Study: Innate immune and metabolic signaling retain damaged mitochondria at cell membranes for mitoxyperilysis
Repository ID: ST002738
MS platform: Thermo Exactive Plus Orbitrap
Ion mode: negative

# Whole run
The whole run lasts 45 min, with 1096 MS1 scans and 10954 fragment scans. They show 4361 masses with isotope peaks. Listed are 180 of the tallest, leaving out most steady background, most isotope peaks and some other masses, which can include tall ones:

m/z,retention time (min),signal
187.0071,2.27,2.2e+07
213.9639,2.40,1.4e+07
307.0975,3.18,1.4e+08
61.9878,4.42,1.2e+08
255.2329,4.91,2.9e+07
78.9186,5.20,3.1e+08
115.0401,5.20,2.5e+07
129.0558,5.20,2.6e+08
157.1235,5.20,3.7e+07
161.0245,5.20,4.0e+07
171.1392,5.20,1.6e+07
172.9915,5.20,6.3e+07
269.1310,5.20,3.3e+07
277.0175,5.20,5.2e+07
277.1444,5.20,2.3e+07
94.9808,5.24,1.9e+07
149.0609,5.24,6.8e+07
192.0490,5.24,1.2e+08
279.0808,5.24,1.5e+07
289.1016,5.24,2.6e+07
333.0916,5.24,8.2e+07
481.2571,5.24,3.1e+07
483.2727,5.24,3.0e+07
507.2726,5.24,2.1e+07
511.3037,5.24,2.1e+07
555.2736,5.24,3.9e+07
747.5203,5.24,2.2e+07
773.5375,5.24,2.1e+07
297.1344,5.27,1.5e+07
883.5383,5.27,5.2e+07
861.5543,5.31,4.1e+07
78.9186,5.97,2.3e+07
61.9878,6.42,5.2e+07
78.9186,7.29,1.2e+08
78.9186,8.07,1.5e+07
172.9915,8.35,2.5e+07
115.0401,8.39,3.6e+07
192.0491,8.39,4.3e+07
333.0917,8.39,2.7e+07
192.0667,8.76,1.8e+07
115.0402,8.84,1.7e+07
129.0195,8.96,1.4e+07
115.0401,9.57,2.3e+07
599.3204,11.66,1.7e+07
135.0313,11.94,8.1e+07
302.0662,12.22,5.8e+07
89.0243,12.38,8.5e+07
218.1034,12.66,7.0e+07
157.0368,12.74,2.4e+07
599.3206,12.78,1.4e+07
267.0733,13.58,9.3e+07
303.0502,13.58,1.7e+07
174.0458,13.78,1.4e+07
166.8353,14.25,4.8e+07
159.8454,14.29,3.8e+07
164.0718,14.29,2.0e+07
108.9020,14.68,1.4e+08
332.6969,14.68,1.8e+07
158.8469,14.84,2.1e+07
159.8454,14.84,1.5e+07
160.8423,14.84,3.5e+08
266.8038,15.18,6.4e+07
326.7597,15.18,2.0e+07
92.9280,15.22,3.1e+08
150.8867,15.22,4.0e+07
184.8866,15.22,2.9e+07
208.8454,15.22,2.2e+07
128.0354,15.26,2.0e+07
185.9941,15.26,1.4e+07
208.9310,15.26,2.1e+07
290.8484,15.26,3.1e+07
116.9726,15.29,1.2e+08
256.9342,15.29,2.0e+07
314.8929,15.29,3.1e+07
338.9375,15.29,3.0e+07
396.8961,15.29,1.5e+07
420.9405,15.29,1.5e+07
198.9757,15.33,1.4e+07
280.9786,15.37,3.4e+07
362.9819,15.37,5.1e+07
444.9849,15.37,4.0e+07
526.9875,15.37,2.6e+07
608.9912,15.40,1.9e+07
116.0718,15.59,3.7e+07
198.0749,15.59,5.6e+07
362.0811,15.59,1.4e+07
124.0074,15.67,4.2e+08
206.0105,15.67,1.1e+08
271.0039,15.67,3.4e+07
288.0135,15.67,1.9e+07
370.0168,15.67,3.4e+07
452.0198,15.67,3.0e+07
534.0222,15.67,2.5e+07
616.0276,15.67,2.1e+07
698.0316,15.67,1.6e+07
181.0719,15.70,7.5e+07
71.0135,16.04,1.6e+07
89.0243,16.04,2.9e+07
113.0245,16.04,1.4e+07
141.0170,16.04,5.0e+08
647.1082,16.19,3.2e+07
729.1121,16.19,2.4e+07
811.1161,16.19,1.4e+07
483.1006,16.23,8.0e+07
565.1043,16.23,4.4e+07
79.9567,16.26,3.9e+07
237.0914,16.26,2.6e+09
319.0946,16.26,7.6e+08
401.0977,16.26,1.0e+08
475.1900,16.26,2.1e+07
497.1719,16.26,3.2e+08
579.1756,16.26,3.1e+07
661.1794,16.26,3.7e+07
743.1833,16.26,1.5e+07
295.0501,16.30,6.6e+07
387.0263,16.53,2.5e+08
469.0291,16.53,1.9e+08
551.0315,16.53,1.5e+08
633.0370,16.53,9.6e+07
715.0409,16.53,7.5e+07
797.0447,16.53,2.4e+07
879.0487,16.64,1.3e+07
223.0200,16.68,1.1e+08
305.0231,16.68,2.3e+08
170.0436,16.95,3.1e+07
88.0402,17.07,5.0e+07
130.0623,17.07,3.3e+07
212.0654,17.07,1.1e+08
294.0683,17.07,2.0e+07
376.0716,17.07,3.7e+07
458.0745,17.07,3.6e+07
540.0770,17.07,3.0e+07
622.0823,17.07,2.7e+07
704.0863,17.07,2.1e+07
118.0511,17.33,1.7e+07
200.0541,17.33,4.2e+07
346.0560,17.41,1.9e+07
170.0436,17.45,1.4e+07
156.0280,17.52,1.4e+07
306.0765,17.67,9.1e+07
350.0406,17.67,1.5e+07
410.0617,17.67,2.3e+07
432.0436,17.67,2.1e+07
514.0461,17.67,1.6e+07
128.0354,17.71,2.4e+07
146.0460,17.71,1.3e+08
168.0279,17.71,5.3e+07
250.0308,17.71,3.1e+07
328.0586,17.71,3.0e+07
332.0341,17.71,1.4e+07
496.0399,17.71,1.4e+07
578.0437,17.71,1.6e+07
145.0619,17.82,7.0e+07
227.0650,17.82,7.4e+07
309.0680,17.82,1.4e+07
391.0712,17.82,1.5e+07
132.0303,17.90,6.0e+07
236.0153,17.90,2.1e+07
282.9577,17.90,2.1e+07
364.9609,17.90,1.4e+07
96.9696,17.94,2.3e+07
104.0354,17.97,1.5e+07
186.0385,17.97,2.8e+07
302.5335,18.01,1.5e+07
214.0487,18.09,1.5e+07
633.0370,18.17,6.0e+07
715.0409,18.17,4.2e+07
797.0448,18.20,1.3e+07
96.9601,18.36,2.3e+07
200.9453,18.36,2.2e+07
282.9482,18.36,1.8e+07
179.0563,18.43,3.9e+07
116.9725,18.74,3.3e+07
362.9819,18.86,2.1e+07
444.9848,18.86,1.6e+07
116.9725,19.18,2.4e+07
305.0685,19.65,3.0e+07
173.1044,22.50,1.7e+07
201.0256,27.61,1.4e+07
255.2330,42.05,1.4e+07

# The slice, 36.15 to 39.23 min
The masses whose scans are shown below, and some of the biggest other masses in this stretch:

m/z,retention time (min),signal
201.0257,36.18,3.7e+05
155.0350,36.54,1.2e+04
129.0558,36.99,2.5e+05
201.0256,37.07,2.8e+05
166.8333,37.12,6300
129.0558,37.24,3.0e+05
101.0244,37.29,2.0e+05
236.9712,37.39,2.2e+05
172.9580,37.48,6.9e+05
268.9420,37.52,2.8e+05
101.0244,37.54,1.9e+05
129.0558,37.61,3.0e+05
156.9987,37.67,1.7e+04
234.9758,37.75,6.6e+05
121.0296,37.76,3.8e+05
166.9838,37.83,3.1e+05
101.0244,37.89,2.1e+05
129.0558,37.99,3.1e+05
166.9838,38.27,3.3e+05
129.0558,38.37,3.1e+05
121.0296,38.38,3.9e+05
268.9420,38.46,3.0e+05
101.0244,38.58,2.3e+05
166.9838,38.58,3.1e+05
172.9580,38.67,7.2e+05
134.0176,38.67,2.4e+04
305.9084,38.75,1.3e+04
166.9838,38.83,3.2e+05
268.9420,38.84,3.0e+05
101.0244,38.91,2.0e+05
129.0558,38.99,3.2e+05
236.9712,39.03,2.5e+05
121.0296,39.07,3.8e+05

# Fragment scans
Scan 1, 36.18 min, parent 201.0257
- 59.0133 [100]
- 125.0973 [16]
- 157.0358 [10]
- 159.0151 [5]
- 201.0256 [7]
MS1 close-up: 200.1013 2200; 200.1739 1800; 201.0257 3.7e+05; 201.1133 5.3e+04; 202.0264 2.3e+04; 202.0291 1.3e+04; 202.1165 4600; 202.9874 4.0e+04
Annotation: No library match. No confident formula. Fragments with one fitting formula: 59.0133 C2H3O2-.

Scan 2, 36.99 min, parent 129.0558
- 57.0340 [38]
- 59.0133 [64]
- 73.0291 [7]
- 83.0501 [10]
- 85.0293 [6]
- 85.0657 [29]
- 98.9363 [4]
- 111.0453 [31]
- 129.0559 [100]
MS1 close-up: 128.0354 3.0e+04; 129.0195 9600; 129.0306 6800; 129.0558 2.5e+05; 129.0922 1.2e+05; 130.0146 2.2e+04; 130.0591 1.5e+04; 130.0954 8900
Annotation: The ion is C6H9O3-.
Peak formulas, by exact mass: 57.0340 = C3H5O- loss of C3H4O2 | 59.0133 = C2H3O2- loss of C4H6O | 73.0291 = C3H5O2- loss of C3H4O | 83.0501 = C5H7O- loss of CH2O2 | 85.0293 = C4H5O2- loss of C2H4O | 85.0657 = C5H9O- loss of CO2 | 111.0453 = C6H7O2- loss of H2O | 129.0559 = C6H9O3- precursor

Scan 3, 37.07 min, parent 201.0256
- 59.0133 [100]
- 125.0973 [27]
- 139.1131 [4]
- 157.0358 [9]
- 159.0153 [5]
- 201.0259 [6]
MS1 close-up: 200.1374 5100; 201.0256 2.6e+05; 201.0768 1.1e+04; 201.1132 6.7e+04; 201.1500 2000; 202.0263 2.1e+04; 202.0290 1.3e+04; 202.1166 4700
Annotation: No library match. No confident formula.

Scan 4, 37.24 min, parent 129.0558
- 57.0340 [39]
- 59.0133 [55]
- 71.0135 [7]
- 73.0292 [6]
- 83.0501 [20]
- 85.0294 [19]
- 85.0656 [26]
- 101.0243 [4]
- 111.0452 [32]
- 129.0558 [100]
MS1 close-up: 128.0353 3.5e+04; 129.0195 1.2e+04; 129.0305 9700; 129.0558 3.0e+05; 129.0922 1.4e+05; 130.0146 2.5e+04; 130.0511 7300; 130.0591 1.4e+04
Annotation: The ion is C6H9O3-.
Peak formulas, by exact mass: 57.0340 = C3H5O- loss of C3H4O2 | 59.0133 = C2H3O2- loss of C4H6O | 71.0135 = C3H3O2- loss of C3H6O | 73.0292 = C3H5O2- loss of C3H4O | 83.0501 = C5H7O- loss of CH2O2 | 85.0294 = C4H5O2- loss of C2H4O | 85.0656 = C5H9O- loss of CO2 | 101.0243 = C4H5O3- loss of C2H4 | 111.0452 = C6H7O2- loss of H2O | 129.0558 = C6H9O3- precursor

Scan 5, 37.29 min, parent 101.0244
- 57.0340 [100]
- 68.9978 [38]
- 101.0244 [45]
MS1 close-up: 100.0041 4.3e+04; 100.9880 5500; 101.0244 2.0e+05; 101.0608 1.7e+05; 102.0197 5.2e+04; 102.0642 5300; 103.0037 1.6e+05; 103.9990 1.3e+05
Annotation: The ion is C4H5O3-.
Peak formulas, by exact mass: 57.0340 = C3H5O- loss of CO2 | 68.9978 = C3HO2- loss of CH4O | 101.0244 = C4H5O3- precursor

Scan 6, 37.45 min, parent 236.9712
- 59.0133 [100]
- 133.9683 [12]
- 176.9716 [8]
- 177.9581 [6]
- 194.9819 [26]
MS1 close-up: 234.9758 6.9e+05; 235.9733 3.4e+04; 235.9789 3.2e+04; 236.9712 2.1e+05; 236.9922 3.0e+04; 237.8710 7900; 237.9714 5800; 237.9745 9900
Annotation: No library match. Ranked ion formulas (unconfirmed): C6H5O8S-, score 0.76. The first would be C6H6O8S as [M-H]-. Fragments with one fitting formula: 59.0133 C2H3O2-.

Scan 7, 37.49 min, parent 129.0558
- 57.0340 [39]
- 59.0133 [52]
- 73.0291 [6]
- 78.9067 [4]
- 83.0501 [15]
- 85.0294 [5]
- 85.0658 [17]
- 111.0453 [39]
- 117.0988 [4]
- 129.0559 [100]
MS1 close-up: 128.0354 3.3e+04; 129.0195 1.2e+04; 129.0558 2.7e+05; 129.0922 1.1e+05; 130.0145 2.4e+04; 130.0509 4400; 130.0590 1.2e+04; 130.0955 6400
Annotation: The ion is C6H9O3-.
Peak formulas, by exact mass: 57.0340 = C3H5O- loss of C3H4O2 | 59.0133 = C2H3O2- loss of C4H6O | 73.0291 = C3H5O2- loss of C3H4O | 83.0501 = C5H7O- loss of CH2O2 | 85.0294 = C4H5O2- loss of C2H4O | 85.0658 = C5H9O- loss of CO2 | 111.0453 = C6H7O2- loss of H2O | 129.0559 = C6H9O3- precursor

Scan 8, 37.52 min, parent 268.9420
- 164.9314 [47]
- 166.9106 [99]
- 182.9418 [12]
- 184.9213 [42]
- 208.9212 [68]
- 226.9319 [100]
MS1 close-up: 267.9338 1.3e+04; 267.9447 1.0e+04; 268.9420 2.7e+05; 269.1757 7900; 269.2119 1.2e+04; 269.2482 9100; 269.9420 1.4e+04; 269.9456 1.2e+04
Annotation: Reads as inorganic or metal-containing ion.

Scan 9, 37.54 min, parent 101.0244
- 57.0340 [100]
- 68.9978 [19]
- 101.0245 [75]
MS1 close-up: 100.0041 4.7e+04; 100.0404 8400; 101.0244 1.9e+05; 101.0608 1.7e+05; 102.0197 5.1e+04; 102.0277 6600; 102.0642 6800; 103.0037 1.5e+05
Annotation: The ion is C4H5O3-.
Peak formulas, by exact mass: 57.0340 = C3H5O- loss of CO2 | 68.9978 = C3HO2- loss of CH4O | 101.0245 = C4H5O3- precursor

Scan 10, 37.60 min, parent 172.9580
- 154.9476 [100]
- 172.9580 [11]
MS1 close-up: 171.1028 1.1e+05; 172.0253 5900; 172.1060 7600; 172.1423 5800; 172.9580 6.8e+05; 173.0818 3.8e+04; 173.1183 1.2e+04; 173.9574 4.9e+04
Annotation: Reads as inorganic or metal-containing ion.

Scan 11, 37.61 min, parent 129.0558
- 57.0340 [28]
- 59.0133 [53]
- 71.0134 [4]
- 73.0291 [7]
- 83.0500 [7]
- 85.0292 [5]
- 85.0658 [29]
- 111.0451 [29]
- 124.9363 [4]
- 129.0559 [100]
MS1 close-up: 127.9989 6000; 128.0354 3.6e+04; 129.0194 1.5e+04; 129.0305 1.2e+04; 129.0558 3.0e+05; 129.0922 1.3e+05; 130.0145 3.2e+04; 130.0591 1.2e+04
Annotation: The ion is C6H9O3-.
Peak formulas, by exact mass: 57.0340 = C3H5O- loss of C3H4O2 | 59.0133 = C2H3O2- loss of C4H6O | 71.0134 = C3H3O2- loss of C3H6O | 73.0291 = C3H5O2- loss of C3H4O | 83.0500 = C5H7O- loss of CH2O2 | 85.0292 = C4H5O2- loss of C2H4O | 85.0658 = C5H9O- loss of CO2 | 111.0451 = C6H7O2- loss of H2O | 129.0559 = C6H9O3- precursor

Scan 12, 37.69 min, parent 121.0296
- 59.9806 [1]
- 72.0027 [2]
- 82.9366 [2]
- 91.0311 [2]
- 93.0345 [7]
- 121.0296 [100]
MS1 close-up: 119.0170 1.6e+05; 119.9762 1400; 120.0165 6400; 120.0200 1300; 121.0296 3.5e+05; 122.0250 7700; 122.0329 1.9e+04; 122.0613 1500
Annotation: Ion C7H5O2-, likely [M-H]- of C7H6O2; structure open.
Peak formulas, by exact mass: 93.0345 = C6H5O- loss of CO | 121.0296 = C7H5O2- precursor

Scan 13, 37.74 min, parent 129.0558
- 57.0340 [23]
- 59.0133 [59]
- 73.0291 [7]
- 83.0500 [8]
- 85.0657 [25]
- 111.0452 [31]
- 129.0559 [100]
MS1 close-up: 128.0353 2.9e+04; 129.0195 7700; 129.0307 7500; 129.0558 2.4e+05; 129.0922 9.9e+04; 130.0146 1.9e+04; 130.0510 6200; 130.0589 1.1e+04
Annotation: The ion is C6H9O3-.
Peak formulas, by exact mass: 57.0340 = C3H5O- loss of C3H4O2 | 59.0133 = C2H3O2- loss of C4H6O | 73.0291 = C3H5O2- loss of C3H4O | 83.0500 = C5H7O- loss of CH2O2 | 85.0657 = C5H9O- loss of CO2 | 111.0452 = C6H7O2- loss of H2O | 129.0559 = C6H9O3- precursor

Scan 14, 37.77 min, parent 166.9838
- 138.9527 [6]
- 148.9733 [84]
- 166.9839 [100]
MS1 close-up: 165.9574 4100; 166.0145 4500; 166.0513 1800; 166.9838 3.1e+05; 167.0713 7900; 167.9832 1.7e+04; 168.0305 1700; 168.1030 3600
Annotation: Reads as iron adduct ion (FeC3H11O2S-).

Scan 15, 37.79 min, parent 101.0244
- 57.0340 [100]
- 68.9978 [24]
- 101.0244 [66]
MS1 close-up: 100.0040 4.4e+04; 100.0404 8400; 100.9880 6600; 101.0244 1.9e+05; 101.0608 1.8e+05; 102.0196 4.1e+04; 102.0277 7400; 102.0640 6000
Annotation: The ion is C4H5O3-.
Peak formulas, by exact mass: 57.0340 = C3H5O- loss of CO2 | 68.9978 = C3HO2- loss of CH4O | 101.0244 = C4H5O3- precursor

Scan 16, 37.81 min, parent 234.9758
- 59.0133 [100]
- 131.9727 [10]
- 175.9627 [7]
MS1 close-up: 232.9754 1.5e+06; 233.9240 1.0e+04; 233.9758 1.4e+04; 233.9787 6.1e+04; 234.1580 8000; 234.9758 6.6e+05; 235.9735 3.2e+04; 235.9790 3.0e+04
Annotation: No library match. Ranked ion formulas (unconfirmed): C6H4ClN2O6-, score 0.19. Fragments with one fitting formula: 59.0133 C2H3O2-.

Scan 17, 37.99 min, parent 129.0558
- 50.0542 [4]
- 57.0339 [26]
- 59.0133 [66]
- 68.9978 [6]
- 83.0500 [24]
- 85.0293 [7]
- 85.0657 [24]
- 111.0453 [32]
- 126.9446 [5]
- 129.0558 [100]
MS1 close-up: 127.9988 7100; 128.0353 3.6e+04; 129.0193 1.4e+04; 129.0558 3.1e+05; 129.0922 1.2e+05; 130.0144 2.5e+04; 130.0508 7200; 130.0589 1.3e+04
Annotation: The ion is C6H9O3-.
Peak formulas, by exact mass: 57.0339 = C3H5O- loss of C3H4O2 | 59.0133 = C2H3O2- loss of C4H6O | 68.9978 = C3HO2- loss of C3H8O | 83.0500 = C5H7O- loss of CH2O2 | 85.0293 = C4H5O2- loss of C2H4O | 85.0657 = C5H9O- loss of CO2 | 111.0453 = C6H7O2- loss of H2O | 129.0558 = C6H9O3- precursor

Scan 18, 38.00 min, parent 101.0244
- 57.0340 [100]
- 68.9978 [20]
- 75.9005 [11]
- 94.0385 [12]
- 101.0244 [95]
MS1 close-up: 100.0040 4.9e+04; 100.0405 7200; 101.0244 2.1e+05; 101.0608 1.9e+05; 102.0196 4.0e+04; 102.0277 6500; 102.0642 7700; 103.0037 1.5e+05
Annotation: The ion is C4H5O3-.
Peak formulas, by exact mass: 57.0340 = C3H5O- loss of CO2 | 68.9978 = C3HO2- loss of CH4O | 101.0244 = C4H5O3- precursor

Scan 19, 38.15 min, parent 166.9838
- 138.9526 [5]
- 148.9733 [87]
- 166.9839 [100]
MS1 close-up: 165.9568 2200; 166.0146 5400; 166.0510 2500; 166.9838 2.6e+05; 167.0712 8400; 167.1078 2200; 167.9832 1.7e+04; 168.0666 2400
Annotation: Reads as inorganic or metal-containing ion.

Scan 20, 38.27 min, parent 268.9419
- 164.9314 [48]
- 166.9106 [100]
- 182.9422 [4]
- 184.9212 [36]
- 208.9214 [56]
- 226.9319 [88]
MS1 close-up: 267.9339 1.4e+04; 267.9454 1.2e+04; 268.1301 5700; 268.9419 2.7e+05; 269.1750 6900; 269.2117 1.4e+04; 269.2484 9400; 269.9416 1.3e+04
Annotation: Reads as inorganic or metal-containing ion.

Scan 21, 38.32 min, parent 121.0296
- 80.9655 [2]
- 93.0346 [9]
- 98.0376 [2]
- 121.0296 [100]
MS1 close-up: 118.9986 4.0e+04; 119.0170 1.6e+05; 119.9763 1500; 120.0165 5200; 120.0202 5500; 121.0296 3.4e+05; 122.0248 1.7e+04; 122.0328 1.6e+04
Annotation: Ion C7H5O2-, likely [M-H]- of C7H6O2; structure open.
Peak formulas, by exact mass: 93.0346 = C6H5O- loss of CO | 121.0296 = C7H5O2- precursor

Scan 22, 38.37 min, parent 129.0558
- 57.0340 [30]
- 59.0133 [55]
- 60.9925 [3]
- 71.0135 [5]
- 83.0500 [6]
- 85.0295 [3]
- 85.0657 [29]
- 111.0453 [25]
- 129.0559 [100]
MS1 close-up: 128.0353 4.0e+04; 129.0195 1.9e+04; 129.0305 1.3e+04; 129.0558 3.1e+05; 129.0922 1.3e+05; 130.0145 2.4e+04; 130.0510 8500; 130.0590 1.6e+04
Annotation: The ion is C6H9O3-.
Peak formulas, by exact mass: 57.0340 = C3H5O- loss of C3H4O2 | 59.0133 = C2H3O2- loss of C4H6O | 60.9925 = CHO3- loss of C5H8 | 71.0135 = C3H3O2- loss of C3H6O | 83.0500 = C5H7O- loss of CH2O2 | 85.0295 = C4H5O2- loss of C2H4O | 85.0657 = C5H9O- loss of CO2 | 111.0453 = C6H7O2- loss of H2O | 129.0559 = C6H9O3- precursor

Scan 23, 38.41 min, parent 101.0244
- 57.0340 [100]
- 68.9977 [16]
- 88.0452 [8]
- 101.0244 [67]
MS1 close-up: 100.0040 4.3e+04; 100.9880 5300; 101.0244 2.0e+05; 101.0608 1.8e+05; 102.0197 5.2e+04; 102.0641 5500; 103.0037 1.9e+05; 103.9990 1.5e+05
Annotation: The ion is C4H5O3-.
Peak formulas, by exact mass: 57.0340 = C3H5O- loss of CO2 | 68.9977 = C3HO2- loss of CH4O | 101.0244 = C4H5O3- precursor

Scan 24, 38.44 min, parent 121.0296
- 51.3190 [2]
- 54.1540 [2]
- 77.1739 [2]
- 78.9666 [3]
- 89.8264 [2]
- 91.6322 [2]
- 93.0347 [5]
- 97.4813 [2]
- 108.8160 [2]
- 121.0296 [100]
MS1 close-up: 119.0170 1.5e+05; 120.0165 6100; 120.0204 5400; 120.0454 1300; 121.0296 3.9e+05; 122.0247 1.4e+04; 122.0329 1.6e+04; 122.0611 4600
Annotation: Ion C7H5O2-, likely [M-H]- of C7H6O2; structure open.

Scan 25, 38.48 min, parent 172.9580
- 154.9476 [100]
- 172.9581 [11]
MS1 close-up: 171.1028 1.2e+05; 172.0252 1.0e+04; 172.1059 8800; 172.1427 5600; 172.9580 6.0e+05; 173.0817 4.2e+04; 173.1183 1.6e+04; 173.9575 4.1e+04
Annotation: Reads as inorganic or metal-containing ion.

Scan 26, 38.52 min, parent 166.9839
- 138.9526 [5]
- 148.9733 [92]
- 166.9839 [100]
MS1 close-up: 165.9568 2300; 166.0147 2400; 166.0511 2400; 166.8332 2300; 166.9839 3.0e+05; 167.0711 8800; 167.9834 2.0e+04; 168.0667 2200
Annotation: Reads as iron adduct ion (FeC3H11O2S-). This scan alone may not settle the call.

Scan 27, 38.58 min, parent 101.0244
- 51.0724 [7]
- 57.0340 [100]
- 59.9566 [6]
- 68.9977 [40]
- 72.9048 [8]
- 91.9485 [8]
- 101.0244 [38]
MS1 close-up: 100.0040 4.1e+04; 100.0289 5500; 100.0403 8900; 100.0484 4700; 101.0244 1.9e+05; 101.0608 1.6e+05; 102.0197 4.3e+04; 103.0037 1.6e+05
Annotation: The ion is C4H5O3-.
Peak formulas, by exact mass: 57.0340 = C3H5O- loss of CO2 | 68.9977 = C3HO2- loss of CH4O | 101.0244 = C4H5O3- precursor

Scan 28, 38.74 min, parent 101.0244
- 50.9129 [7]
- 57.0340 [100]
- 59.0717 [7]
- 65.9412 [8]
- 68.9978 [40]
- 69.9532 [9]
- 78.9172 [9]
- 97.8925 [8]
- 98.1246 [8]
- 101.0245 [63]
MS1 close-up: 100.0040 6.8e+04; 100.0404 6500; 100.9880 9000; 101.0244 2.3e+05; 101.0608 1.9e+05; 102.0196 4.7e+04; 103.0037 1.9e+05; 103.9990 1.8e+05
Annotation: The ion is C4H5O3-.
Peak formulas, by exact mass: 57.0340 = C3H5O- loss of CO2 | 68.9978 = C3HO2- loss of CH4O | 101.0245 = C4H5O3- precursor

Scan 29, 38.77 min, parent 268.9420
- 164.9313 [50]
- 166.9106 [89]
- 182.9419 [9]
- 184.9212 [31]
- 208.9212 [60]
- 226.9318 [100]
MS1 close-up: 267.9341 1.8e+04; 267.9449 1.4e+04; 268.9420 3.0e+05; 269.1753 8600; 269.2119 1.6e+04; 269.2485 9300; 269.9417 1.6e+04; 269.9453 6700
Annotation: Reads as inorganic or metal-containing ion.

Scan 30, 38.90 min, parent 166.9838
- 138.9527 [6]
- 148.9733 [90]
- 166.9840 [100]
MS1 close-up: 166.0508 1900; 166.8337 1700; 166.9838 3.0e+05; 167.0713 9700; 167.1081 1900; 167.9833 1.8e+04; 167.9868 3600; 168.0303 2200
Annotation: Reads as inorganic or metal-containing ion. This scan alone may not settle the call.

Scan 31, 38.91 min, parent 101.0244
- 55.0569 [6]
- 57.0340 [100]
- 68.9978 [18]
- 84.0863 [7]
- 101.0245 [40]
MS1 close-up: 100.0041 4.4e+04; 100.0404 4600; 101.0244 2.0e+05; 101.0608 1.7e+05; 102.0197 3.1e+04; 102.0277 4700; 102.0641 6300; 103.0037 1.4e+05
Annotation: The ion is C4H5O3-.
Peak formulas, by exact mass: 57.0340 = C3H5O- loss of CO2 | 68.9978 = C3HO2- loss of CH4O | 101.0245 = C4H5O3- precursor

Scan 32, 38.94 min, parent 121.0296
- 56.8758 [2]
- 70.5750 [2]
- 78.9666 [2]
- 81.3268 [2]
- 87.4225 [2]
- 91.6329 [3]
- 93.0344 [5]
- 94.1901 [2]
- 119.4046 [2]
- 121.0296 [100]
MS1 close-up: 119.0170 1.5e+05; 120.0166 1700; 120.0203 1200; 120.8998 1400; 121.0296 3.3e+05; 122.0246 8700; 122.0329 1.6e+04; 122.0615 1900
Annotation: Ion C7H5O2-, likely [M-H]- of C7H6O2; structure open.

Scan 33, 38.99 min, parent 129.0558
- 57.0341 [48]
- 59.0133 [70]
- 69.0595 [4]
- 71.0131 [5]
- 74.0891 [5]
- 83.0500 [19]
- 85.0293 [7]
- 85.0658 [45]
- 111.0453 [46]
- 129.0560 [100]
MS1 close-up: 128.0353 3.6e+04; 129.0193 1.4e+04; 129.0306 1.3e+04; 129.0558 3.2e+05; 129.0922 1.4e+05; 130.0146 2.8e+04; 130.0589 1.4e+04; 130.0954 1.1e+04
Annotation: The ion is C6H9O3-.
Peak formulas, by exact mass: 57.0341 = C3H5O- loss of C3H4O2 | 59.0133 = C2H3O2- loss of C4H6O | 71.0131 = C3H3O2- loss of C3H6O | 83.0500 = C5H7O- loss of CH2O2 | 85.0293 = C4H5O2- loss of C2H4O | 85.0658 = C5H9O- loss of CO2 | 111.0453 = C6H7O2- loss of H2O | 129.0560 = C6H9O3- precursor

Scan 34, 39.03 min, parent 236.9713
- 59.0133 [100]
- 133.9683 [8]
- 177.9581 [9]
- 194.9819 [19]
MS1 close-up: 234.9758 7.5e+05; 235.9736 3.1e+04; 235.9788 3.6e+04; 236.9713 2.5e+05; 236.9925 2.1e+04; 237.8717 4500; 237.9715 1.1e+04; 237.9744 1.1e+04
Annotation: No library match. Ranked ion formulas (unconfirmed): C6H5O8S-, score 0.54. The first would be C6H6O8S as [M-H]-. Fragments with one fitting formula: 59.0133 C2H3O2-.

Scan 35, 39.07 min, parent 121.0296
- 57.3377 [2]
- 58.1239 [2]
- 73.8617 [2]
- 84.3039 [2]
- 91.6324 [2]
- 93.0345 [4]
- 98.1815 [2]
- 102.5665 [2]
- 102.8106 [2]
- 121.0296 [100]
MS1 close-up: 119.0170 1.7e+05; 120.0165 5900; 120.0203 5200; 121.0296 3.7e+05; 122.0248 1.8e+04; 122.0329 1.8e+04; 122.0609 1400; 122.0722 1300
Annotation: The ion is C7H5O2-. This scan alone may not settle the call.

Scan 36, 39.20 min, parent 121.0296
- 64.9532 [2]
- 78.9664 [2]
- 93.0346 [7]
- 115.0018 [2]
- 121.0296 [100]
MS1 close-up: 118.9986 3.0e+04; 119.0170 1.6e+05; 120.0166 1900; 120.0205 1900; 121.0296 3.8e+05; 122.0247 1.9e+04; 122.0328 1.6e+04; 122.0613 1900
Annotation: Ion C7H5O2-, likely [M-H]- of C7H6O2; structure open.
Peak formulas, by exact mass: 93.0346 = C6H5O- loss of CO | 121.0296 = C7H5O2- precursor

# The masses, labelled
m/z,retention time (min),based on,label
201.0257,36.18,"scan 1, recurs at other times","unlabelled (perhaps background, or a peak's tail)"
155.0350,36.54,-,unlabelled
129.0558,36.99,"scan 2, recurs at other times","C6H9O3- (perhaps background, or a peak's tail)"
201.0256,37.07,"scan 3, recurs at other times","unlabelled (perhaps background, or a peak's tail)"
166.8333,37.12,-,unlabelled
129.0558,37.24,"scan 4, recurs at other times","C6H9O3- (perhaps background, or a peak's tail)"
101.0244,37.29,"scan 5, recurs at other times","C4H5O3- (perhaps background, or a peak's tail)"
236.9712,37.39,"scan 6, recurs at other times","unlabelled (perhaps background, or a peak's tail)"
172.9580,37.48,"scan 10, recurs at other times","probably an inorganic or metal-containing ion (perhaps background, or a peak's tail)"
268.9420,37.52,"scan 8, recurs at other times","probably an inorganic or metal-containing ion (perhaps background, or a peak's tail)"
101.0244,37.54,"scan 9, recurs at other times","C4H5O3- (perhaps background, or a peak's tail)"
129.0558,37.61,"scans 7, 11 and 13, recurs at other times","C6H9O3- (perhaps background, or a peak's tail)"
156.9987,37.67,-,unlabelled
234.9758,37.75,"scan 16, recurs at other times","unlabelled (perhaps background, or a peak's tail)"
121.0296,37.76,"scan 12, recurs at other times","probably C7H6O2 [M-H]- (perhaps background, or a peak's tail)"
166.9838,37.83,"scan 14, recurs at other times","probably an iron adduct ion (perhaps background, or a peak's tail)"
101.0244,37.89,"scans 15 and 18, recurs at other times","C4H5O3- (perhaps background, or a peak's tail)"
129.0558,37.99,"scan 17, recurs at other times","C6H9O3- (perhaps background, or a peak's tail)"
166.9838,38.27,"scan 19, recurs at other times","probably an inorganic or metal-containing ion (perhaps background, or a peak's tail)"
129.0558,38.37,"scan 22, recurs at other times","C6H9O3- (perhaps background, or a peak's tail)"
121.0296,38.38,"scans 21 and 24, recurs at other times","probably C7H6O2 [M-H]- (perhaps background, or a peak's tail)"
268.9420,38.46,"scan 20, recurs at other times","probably an inorganic or metal-containing ion (perhaps background, or a peak's tail)"
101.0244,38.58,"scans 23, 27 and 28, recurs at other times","C4H5O3- (perhaps background, or a peak's tail)"
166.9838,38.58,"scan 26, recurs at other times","probably an iron adduct ion (perhaps background, or a peak's tail)"
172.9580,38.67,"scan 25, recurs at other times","probably an inorganic or metal-containing ion (perhaps background, or a peak's tail)"
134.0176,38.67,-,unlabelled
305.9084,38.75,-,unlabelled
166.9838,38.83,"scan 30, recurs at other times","probably an inorganic or metal-containing ion (perhaps background, or a peak's tail)"
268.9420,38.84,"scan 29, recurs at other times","probably an inorganic or metal-containing ion (perhaps background, or a peak's tail)"
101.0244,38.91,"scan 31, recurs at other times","C4H5O3- (perhaps background, or a peak's tail)"
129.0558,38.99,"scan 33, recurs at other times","C6H9O3- (perhaps background, or a peak's tail)"
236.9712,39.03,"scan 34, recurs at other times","unlabelled (perhaps background, or a peak's tail)"
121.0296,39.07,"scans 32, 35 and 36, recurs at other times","probably C7H6O2 [M-H]- (perhaps background, or a peak's tail)"